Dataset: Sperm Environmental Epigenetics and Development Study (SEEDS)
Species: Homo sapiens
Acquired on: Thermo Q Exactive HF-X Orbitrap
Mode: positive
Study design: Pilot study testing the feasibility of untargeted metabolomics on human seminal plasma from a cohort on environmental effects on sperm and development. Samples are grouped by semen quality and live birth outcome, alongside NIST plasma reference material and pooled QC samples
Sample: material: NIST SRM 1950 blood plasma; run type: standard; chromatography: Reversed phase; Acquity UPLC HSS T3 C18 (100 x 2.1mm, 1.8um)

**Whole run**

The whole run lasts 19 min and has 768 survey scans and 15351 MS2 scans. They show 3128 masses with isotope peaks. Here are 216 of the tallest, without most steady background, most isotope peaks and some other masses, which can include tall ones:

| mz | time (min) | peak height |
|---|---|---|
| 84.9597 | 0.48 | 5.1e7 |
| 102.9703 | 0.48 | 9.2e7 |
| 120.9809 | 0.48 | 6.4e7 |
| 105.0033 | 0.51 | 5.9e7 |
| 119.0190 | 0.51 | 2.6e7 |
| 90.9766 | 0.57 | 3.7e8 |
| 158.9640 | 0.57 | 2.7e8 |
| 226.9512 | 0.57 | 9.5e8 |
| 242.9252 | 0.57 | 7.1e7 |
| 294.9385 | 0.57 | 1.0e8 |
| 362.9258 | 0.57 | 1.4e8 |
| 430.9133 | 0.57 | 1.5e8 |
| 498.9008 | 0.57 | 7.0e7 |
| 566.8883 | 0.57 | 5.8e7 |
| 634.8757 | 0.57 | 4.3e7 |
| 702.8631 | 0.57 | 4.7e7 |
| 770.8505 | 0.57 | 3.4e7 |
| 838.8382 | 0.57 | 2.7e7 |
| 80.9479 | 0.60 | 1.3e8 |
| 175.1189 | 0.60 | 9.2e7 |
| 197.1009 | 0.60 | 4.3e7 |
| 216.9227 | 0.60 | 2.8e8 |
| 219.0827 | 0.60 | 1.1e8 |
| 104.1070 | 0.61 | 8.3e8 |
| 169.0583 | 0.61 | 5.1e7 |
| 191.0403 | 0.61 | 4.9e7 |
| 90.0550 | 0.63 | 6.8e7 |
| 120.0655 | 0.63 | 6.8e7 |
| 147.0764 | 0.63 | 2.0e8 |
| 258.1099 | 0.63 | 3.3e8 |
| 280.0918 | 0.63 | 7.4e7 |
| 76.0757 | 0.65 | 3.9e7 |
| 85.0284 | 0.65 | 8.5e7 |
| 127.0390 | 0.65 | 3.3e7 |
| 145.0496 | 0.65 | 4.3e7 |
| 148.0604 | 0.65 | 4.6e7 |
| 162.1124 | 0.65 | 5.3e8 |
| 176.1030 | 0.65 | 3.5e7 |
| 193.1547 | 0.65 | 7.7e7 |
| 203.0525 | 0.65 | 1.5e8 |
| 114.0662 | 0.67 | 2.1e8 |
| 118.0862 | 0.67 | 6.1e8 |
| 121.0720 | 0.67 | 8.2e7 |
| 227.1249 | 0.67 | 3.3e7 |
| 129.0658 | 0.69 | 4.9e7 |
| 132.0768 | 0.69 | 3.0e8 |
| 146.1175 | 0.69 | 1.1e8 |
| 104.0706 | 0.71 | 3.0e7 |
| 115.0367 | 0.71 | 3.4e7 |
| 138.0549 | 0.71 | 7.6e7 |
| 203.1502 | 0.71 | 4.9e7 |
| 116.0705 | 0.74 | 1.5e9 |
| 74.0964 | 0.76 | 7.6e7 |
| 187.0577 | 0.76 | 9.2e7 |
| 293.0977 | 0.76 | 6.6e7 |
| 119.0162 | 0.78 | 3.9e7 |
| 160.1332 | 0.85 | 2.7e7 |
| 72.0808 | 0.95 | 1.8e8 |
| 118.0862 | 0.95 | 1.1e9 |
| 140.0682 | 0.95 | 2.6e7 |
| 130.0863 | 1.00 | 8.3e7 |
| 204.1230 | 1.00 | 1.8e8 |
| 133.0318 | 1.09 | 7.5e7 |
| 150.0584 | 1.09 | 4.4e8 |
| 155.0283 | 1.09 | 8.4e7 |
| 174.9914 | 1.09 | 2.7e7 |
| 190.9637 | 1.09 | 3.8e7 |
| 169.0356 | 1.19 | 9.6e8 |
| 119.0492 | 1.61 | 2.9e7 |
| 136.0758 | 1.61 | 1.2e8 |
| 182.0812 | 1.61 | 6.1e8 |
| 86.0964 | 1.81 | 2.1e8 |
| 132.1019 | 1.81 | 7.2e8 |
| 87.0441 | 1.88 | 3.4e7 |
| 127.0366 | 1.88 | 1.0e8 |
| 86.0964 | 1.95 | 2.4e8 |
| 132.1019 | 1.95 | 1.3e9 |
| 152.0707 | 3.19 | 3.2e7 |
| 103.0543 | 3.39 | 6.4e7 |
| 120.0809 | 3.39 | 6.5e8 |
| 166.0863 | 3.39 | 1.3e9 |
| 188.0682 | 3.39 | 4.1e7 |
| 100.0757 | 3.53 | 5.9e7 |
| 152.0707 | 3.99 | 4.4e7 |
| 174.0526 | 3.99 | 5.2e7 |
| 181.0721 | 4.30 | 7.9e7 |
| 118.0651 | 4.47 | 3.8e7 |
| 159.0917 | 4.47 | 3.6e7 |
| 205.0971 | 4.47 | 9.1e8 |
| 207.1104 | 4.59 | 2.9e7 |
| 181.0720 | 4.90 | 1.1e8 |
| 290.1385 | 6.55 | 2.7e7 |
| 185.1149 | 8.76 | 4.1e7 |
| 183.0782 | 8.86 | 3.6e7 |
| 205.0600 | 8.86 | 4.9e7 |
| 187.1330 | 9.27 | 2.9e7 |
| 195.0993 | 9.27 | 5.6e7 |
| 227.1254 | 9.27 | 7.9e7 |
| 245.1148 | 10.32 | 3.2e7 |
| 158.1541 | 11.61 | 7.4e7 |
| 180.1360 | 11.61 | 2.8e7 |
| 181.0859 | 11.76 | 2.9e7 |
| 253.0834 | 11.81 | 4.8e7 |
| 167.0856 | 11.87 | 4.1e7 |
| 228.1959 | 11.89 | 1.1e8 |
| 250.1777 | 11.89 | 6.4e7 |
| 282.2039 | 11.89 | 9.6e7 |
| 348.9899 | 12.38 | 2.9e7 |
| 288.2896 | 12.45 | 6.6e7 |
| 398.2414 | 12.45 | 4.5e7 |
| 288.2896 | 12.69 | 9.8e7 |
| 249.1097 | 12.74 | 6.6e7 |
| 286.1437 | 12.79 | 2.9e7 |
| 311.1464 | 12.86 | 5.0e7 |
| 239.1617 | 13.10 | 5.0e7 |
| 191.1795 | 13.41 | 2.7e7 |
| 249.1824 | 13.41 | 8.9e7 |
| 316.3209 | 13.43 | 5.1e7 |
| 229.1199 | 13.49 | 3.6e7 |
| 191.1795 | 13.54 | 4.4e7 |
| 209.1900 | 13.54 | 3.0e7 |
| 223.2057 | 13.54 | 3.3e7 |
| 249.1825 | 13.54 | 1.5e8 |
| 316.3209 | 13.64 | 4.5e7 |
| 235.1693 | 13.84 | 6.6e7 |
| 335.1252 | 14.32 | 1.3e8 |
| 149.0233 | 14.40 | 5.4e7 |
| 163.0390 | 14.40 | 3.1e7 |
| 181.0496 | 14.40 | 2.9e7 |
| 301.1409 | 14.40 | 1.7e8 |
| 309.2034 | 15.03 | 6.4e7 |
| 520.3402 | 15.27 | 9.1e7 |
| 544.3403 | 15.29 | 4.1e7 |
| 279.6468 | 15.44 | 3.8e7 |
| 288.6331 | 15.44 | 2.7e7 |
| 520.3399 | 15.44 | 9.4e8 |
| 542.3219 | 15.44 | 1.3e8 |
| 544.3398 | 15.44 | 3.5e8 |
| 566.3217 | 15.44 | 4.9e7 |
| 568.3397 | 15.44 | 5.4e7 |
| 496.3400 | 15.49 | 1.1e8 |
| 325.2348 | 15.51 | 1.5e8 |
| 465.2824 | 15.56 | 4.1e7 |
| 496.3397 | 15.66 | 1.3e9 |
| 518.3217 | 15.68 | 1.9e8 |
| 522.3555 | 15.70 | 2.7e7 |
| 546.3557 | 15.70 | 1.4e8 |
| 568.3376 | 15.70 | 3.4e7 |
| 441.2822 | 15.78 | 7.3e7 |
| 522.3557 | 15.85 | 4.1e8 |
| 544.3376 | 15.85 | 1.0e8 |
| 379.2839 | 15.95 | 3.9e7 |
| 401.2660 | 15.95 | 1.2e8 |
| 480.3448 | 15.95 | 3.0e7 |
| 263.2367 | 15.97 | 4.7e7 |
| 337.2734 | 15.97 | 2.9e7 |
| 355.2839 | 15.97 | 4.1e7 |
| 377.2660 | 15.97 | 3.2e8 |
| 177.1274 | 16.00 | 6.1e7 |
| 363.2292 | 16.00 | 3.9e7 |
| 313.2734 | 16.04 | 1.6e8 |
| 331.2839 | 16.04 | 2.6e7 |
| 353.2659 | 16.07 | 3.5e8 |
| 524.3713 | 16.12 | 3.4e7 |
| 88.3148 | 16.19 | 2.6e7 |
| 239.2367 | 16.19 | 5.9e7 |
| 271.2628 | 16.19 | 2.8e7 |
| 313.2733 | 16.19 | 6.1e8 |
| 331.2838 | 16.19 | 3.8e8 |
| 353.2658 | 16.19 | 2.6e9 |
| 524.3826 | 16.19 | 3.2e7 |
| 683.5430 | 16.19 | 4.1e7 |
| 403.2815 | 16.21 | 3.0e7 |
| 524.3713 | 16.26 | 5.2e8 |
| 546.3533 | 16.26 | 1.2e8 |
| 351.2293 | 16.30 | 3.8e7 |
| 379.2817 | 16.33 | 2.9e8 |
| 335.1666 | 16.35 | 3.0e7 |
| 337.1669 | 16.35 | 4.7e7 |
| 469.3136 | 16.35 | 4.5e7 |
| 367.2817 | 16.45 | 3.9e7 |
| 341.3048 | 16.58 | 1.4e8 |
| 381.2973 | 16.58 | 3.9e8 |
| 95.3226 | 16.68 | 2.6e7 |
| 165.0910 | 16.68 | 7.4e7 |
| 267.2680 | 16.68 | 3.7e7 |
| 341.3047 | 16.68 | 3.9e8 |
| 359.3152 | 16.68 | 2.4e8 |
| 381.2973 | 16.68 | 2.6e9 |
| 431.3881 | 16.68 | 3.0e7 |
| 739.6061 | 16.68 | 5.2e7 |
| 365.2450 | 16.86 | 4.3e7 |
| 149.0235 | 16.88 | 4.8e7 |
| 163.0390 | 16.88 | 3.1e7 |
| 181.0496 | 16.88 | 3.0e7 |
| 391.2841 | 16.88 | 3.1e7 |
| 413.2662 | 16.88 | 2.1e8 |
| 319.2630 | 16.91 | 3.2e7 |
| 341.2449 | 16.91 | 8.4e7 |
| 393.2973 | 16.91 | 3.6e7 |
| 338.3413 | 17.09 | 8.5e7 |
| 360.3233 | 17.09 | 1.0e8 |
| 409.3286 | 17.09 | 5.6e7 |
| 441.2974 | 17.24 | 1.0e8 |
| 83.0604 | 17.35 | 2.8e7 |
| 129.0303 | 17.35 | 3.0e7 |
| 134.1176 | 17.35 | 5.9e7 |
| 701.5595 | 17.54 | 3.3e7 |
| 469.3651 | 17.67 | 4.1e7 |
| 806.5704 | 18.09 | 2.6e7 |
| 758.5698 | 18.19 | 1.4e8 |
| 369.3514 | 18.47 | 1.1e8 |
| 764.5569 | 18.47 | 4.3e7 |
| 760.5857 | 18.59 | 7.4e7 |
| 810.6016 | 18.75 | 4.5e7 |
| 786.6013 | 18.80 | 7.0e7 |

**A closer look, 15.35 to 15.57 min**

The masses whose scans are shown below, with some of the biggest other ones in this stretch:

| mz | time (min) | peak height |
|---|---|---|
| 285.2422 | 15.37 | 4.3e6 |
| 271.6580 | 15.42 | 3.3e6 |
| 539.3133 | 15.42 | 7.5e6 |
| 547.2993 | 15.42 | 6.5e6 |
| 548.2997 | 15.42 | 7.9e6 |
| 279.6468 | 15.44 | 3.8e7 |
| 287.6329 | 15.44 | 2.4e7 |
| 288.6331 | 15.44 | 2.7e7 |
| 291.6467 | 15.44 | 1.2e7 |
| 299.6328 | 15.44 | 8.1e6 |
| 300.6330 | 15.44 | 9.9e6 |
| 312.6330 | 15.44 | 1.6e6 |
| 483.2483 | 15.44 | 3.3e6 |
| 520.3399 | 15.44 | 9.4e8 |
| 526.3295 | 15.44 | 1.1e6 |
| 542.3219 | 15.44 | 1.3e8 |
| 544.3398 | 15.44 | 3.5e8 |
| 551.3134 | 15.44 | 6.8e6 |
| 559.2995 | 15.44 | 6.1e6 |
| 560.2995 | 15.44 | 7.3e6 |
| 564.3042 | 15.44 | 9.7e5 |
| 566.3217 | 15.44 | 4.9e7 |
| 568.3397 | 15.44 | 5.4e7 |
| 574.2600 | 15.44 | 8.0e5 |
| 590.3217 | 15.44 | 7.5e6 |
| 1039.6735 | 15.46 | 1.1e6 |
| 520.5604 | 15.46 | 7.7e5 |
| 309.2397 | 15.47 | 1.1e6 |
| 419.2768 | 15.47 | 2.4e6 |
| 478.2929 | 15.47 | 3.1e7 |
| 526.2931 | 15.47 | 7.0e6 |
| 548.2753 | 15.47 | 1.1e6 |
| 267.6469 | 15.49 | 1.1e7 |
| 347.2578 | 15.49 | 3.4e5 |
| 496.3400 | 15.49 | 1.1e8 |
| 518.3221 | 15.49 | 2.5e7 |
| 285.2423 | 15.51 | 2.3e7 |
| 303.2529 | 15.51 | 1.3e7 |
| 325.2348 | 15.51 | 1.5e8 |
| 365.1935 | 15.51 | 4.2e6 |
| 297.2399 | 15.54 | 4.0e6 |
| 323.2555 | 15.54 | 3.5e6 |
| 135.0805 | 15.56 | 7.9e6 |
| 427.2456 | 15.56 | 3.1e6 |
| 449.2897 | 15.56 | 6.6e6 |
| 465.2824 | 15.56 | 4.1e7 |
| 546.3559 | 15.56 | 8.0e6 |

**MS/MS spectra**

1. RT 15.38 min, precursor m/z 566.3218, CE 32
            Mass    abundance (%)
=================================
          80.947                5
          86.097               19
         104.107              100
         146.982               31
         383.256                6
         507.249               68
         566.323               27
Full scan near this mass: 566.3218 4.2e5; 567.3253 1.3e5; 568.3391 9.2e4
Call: A weak lead: LPC 20:4, C28H50NO7P, [M+Na]+. (p = 0.54).
Peak assignments: 86.097 C5H12N+; 104.107 C5H14NO+; 146.982 C2H5NaO4P+; 507.249 C25H41NaO7P+ (loss of C3H9N); 566.323 C28H50NNaO7P+ (precursor)

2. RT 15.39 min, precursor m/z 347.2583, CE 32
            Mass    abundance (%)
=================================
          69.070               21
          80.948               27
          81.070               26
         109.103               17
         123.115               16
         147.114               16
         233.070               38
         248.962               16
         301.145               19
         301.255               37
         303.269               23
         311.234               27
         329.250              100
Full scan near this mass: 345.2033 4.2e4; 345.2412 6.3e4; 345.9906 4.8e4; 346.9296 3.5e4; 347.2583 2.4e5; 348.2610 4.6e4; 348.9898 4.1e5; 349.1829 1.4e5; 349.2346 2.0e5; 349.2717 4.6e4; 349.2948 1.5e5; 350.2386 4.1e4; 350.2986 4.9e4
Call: Neutral losses: CO2 to 303.269. By mass alone: 81.070 C6H9+, 69.070 C5H9+. No confident formula. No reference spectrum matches.

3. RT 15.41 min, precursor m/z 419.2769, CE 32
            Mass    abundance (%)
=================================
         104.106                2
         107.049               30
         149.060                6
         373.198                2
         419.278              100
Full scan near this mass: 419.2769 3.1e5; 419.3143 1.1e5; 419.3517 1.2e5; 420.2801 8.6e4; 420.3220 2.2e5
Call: Ion formula probably C23H40NaO5+. This ion alone may not settle the call. (p = 0.76).
Peak assignments: 107.049 C7H7O+; 149.060 C9H9O2+; 419.278 C23H40NaO5+ (precursor)

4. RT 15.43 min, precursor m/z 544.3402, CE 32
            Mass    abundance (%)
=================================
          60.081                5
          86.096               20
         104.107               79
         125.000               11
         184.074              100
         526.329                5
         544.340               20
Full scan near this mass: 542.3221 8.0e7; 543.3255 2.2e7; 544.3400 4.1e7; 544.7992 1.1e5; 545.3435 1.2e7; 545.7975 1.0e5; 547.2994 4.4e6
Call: Elutes with scan 1, and the two masses fit one molecule, C28H50NO7P, as [M+Na]+ there and [M+H]+ here. Fragments are those of a lysophosphatidylcholine. Mass fits LPC 20:4, C28H50NO7P, as [M+H]+.
Peak assignments: 60.081 C3H10N+; 86.096 C5H12N+; 104.107 C5H14NO+; 125.000 C2H6O4P+; 184.074 C5H15NO4P+; 526.329 C28H49NO6P+ (loss of H2O); 544.340 C28H51NO7P+ (precursor)

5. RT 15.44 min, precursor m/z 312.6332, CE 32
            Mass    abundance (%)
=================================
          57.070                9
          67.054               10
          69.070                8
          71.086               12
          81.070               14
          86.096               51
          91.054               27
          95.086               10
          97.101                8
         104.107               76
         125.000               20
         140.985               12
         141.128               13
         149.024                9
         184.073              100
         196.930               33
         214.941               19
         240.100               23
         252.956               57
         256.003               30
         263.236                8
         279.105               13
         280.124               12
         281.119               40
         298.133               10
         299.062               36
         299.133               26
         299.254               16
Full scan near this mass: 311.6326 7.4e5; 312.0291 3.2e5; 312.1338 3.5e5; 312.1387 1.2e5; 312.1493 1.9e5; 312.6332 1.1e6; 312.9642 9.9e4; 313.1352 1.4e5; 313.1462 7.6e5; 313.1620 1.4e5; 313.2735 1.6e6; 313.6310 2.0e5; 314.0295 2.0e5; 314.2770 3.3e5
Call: By mass alone: 104.107 C5H14NO+, 97.101 C7H13+, 95.086 C7H11+, 91.054 C7H7+, 86.096 C5H12N+, 81.070 C6H9+, 71.086 C5H11+, 69.070 C5H9+, 67.054 C5H7+, 57.070 C4H9+. No confident formula. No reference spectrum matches. The spectrum may be mixed.

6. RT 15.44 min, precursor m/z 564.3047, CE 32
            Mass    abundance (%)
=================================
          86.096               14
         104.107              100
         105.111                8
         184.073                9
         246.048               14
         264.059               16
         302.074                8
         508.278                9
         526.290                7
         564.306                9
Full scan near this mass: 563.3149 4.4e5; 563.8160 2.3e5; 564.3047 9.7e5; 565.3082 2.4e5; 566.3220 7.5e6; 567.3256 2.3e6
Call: By mass alone: 104.107 C5H14NO+, 86.096 C5H12N+. No confident formula. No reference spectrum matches.

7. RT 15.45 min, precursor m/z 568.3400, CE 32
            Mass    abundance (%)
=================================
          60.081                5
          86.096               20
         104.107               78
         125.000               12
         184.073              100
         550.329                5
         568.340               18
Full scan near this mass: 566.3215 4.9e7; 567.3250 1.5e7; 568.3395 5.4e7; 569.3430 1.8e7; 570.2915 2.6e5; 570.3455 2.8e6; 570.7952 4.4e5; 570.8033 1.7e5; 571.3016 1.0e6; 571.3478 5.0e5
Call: Fragments are those of a lysophosphatidylcholine. Mass fits LPC 22:6, C30H50NO7P, as [M+H]+.
Peak assignments: 60.081 C3H10N+; 86.096 C5H12N+; 104.107 C5H14NO+; 125.000 C2H6O4P+; 184.073 C5H15NO4P+; 550.329 C30H49NO6P+ (loss of H2O); 568.340 C30H51NO7P+ (precursor)

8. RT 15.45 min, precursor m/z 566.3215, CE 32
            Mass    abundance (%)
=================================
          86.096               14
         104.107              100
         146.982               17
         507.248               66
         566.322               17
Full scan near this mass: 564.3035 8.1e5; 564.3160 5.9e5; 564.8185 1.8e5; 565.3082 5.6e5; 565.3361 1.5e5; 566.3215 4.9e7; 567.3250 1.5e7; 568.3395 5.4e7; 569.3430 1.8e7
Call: Comes out with scan 4, and together they fit one molecule, C28H50NO7P, as [M+H]+ there and [M+Na]+ here. A weak lead: LPC 20:4, C28H50NO7P, [M+Na]+. (p = 0.54).
Peak assignments: 86.096 C5H12N+; 104.107 C5H14NO+; 146.982 C2H5NaO4P+; 507.248 C25H41NaO7P+ (loss of C3H9N); 566.322 C28H50NNaO7P+ (precursor)

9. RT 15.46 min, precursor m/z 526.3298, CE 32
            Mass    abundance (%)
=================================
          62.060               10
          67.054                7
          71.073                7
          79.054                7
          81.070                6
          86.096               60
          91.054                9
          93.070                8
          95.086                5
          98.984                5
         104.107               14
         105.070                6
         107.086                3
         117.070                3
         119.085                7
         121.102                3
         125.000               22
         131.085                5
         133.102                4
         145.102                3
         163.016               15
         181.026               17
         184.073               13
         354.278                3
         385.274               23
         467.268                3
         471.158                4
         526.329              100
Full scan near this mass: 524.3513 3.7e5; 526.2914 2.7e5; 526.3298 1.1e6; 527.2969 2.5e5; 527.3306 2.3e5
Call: Appears at about the same time as scan 4, and the two masses fit one molecule, C28H50NO7P, as [M+H]+ there and [M+H-H2O]+ here. The ion is then C28H49NO6P+.
Peak assignments: 62.060 C2H8NO+; 67.054 C5H7+; 79.054 C6H7+; 81.070 C6H9+; 86.096 C5H12N+; 91.054 C7H7+; 93.070 C7H9+; 95.086 C7H11+; 98.984 H4O4P+; 104.107 C5H14NO+; 105.070 C8H9+; 107.086 C8H11+; 117.070 C9H9+; 119.085 C9H11+; 121.102 C9H13+; 125.000 C2H6O4P+; 131.085 C10H11+; 133.102 C10H13+; 145.102 C11H13+; 163.016 C5H8O4P+; 181.026 C5H10O5P+; 184.073 C5H15NO4P+; 354.278 C24H36NO+; 385.274 C25H37O3+; 526.329 C28H49NO6P+ (precursor)

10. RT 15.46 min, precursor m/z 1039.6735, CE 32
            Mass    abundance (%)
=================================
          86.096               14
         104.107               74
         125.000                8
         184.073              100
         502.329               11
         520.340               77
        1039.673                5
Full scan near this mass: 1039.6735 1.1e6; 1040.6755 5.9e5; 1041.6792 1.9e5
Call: Ion formula probably C52H101N2O14P2+. (p = 0.84). Class: Glycerophospholipids.
Peak assignments: 86.096 C5H12N+; 104.107 C5H14NO+; 125.000 C2H6O4P+; 184.073 C5H15NO4P+; 502.329 C26H49NO6P+; 1039.673 C52H101N2O14P2+ (precursor)

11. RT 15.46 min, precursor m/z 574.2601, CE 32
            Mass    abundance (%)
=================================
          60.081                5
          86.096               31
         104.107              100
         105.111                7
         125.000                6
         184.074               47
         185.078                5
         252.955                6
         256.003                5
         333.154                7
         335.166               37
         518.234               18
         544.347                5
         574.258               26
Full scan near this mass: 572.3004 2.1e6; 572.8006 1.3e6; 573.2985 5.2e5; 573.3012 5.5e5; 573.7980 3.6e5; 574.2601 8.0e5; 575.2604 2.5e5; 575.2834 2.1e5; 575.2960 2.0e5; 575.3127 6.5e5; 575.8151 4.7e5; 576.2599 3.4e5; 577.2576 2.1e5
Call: By mass alone: 104.107 C5H14NO+, 86.096 C5H12N+. No confident formula. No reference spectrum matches.

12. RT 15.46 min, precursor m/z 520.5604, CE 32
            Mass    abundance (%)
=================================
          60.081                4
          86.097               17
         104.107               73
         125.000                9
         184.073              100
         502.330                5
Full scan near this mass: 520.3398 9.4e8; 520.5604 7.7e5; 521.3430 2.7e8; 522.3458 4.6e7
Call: By mass alone: 104.107 C5H14NO+, 86.097 C5H12N+. No confident formula. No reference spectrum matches. The spectrum may be mixed.

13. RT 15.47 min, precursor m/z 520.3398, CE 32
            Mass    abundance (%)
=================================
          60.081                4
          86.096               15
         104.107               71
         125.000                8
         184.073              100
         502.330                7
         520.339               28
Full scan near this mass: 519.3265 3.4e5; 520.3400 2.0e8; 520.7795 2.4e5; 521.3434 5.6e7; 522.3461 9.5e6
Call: Level 3: LPC 18:2 | C26H50NO7P | [M+H]+.
Peak assignments: 60.081 C3H10N+; 86.096 C5H12N+; 104.107 C5H14NO+; 125.000 C2H6O4P+; 184.073 C5H15NO4P+; 502.330 C26H49NO6P+ (loss of H2O); 520.339 C26H51NO7P+ (precursor)

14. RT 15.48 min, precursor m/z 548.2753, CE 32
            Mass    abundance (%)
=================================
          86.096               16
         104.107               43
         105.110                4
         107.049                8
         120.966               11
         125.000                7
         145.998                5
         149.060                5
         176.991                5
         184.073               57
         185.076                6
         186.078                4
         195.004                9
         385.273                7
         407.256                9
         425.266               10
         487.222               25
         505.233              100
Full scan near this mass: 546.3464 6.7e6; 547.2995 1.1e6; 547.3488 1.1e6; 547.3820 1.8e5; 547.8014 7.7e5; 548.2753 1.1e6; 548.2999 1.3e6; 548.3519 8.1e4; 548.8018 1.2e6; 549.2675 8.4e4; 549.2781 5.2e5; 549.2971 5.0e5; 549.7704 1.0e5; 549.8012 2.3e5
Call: Ion formula probably C27H44NNaO7P+. (p = 0.82) The spectrum may be mixed.
Peak assignments: 86.096 C5H12N+; 104.107 C5H14NO+; 107.049 C7H7O+; 145.998 C2H6NNaO3P+; 149.060 C9H9O2+; 176.991 C3H7NaO5P+; 195.004 C3H9NaO6P+; 385.273 C25H37O3+; 407.256 C25H36NaO3+; 487.222 C25H37NaO6P+ (loss of C2H7NO); 505.233 C25H39NaO7P+ (loss of C2H5N)

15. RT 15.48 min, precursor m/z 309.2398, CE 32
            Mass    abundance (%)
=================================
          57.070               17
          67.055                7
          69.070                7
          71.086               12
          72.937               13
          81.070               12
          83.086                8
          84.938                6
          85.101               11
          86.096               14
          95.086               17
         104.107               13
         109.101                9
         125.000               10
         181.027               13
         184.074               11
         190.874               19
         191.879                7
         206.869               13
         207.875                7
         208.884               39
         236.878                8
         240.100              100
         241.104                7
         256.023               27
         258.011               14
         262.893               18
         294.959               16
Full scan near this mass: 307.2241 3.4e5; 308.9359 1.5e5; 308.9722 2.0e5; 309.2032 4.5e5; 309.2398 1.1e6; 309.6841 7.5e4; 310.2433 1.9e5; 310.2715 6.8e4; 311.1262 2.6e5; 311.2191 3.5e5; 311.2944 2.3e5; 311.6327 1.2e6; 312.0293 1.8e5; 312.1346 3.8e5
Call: By mass alone: 109.101 C8H13+, 104.107 C5H14NO+, 95.086 C7H11+, 86.096 C5H12N+, 85.101 C6H13+, 83.086 C6H11+, 81.070 C6H9+, 71.086 C5H11+, 69.070 C5H9+, 67.055 C5H7+, 57.070 C4H9+. No confident formula. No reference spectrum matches.

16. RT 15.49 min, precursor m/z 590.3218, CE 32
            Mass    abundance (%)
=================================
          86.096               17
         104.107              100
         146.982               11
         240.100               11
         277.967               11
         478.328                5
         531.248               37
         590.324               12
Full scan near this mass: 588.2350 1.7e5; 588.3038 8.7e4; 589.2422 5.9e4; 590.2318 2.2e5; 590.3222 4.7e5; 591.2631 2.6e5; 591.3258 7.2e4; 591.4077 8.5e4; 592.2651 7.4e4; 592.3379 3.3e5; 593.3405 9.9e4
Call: Appears at about the same time as scan 7, and the two masses fit one molecule, C30H50NO7P, as [M+H]+ there and [M+Na]+ here. A weak lead: LPC 22:6, C30H50NO7P, [M+Na]+. (p = 0.67).
Peak assignments: 86.096 C5H12N+; 104.107 C5H14NO+; 146.982 C2H5NaO4P+; 531.248 C27H41NaO7P+ (loss of C3H9N); 590.324 C30H50NNaO7P+ (precursor)

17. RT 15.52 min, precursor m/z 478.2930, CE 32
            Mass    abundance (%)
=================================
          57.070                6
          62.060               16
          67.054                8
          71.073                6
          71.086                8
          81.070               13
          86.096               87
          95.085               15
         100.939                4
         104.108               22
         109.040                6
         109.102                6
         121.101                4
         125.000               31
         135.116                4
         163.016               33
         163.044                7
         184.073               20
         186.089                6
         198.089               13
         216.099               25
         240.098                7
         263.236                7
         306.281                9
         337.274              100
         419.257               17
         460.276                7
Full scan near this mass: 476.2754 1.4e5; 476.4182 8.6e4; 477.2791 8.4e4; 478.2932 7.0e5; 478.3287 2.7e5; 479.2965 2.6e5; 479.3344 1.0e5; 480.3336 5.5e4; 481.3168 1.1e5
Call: Ion formula probably C23H45NO7P+. (p = 0.77). Class: Glycerophospholipids.
Peak assignments: 57.070 C4H9+; 62.060 C2H8NO+; 67.054 C5H7+; 71.086 C5H11+; 81.070 C6H9+; 86.096 C5H12N+; 95.085 C7H11+; 104.108 C5H14NO+; 109.102 C8H13+; 121.101 C9H13+; 125.000 C2H6O4P+; 163.016 C5H8O4P+; 184.073 C5H15NO4P+; 186.089 C5H17NO4P+; 198.089 C6H17NO4P+; 216.099 C6H19NO5P+; 337.274 C21H37O3+; 419.257 C21H40O6P+ (loss of C2H5NO)

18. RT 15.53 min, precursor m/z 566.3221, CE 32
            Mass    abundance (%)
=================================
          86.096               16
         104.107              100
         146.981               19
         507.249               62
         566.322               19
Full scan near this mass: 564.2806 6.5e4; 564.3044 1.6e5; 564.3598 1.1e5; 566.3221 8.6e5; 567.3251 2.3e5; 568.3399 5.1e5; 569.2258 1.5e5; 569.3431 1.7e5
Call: Elutes with scan 4, and together they fit one molecule, C28H50NO7P, as [M+H]+ there and [M+Na]+ here. A weak lead: LPC 20:4, C28H50NO7P, [M+Na]+. (p = 0.54).
Peak assignments: 86.096 C5H12N+; 104.107 C5H14NO+; 146.981 C2H5NaO4P+; 507.249 C25H41NaO7P+ (loss of C3H9N); 566.322 C28H50NNaO7P+ (precursor)

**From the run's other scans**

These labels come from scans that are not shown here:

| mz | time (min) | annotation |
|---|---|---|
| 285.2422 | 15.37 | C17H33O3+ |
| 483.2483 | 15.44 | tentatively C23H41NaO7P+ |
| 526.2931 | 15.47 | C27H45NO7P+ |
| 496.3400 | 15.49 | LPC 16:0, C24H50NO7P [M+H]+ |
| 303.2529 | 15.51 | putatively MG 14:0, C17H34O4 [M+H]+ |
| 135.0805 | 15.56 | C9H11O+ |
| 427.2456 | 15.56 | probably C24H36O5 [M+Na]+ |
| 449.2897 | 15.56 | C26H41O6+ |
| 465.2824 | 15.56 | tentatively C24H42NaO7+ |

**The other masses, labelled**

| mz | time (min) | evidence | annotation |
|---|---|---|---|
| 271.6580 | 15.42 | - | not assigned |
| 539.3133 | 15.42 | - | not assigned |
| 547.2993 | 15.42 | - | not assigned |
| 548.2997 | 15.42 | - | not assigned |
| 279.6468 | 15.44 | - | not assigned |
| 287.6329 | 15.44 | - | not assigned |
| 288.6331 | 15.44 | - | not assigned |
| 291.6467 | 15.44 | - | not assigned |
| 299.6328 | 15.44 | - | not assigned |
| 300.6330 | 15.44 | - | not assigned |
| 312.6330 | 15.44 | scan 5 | not assigned |
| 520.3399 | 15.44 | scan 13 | LPC 18:2, C26H50NO7P [M+H]+ |
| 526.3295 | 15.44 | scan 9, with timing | probably [M+H-H2O]+ of the molecule that gives 544.3398 (LPC 20:4) |
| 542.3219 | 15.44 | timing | probably [M+Na]+ of the molecule that gives 520.3399 (LPC 18:2) |
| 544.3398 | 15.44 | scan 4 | LPC 20:4, C28H50NO7P [M+H]+ |
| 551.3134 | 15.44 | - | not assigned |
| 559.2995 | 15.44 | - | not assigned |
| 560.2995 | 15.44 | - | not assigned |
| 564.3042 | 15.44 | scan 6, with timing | probably [M+2Na-H]+ of the molecule that gives 520.3399 (LPC 18:2) |
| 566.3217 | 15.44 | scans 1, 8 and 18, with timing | probably [M+Na]+ of the molecule that gives 544.3398 (LPC 20:4) |
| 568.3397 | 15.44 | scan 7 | LPC 22:6, C30H50NO7P [M+H]+ |
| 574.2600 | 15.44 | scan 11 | not assigned |
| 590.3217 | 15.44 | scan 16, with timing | probably [M+Na]+ of the molecule that gives 568.3397 (LPC 22:6) |
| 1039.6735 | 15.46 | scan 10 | tentatively C52H101N2O14P2+ |
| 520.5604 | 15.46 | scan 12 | not assigned |
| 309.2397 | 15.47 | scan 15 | not assigned |
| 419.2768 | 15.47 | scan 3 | tentatively C23H40NaO5+ |
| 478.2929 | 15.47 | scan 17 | tentatively C23H45NO7P+ |
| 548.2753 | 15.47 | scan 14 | tentatively C27H44NNaO7P+ (the spectrum may be mixed) |
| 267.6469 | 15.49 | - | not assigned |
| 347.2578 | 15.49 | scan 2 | not assigned |
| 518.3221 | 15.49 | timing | probably [M+Na]+ of the molecule that gives 496.3400 (LPC 16:0) |
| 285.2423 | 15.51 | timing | probably [M+H-H2O]+ of the molecule that gives 303.2529 (putatively MG 14:0) |
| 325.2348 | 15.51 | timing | probably [M+Na]+ of the molecule that gives 303.2529 (putatively MG 14:0) |
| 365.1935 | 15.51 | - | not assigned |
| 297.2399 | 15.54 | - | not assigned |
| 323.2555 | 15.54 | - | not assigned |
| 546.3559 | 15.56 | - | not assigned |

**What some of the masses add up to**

- At 15.44 min, 3 masses probably come from one molecule, LPC 18:2 (C26H50NO7P): 520.3399 [M+H]+, 542.3219 [M+Na]+ and 564.3042 [M+2Na-H]+.
- At 15.44 min, 3 masses probably come from one molecule, LPC 20:4 (C28H50NO7P): 544.3398 [M+H]+, 566.3217 [M+Na]+ and 526.3295 [M+H-H2O]+.
- At 15.44 min, 2 masses probably come from one molecule, LPC 22:6 (C30H50NO7P): 568.3397 [M+H]+ and 590.3217 [M+Na]+.
- At 15.49 min, 2 masses probably come from one molecule, LPC 16:0 (C24H50NO7P): 496.3400 [M+H]+ and 518.3221 [M+Na]+.
- At 15.51 min, 3 masses probably come from one molecule, putatively MG 14:0 (C17H34O4): 303.2529 [M+H]+, 325.2348 [M+Na]+ and 285.2423 [M+H-H2O]+.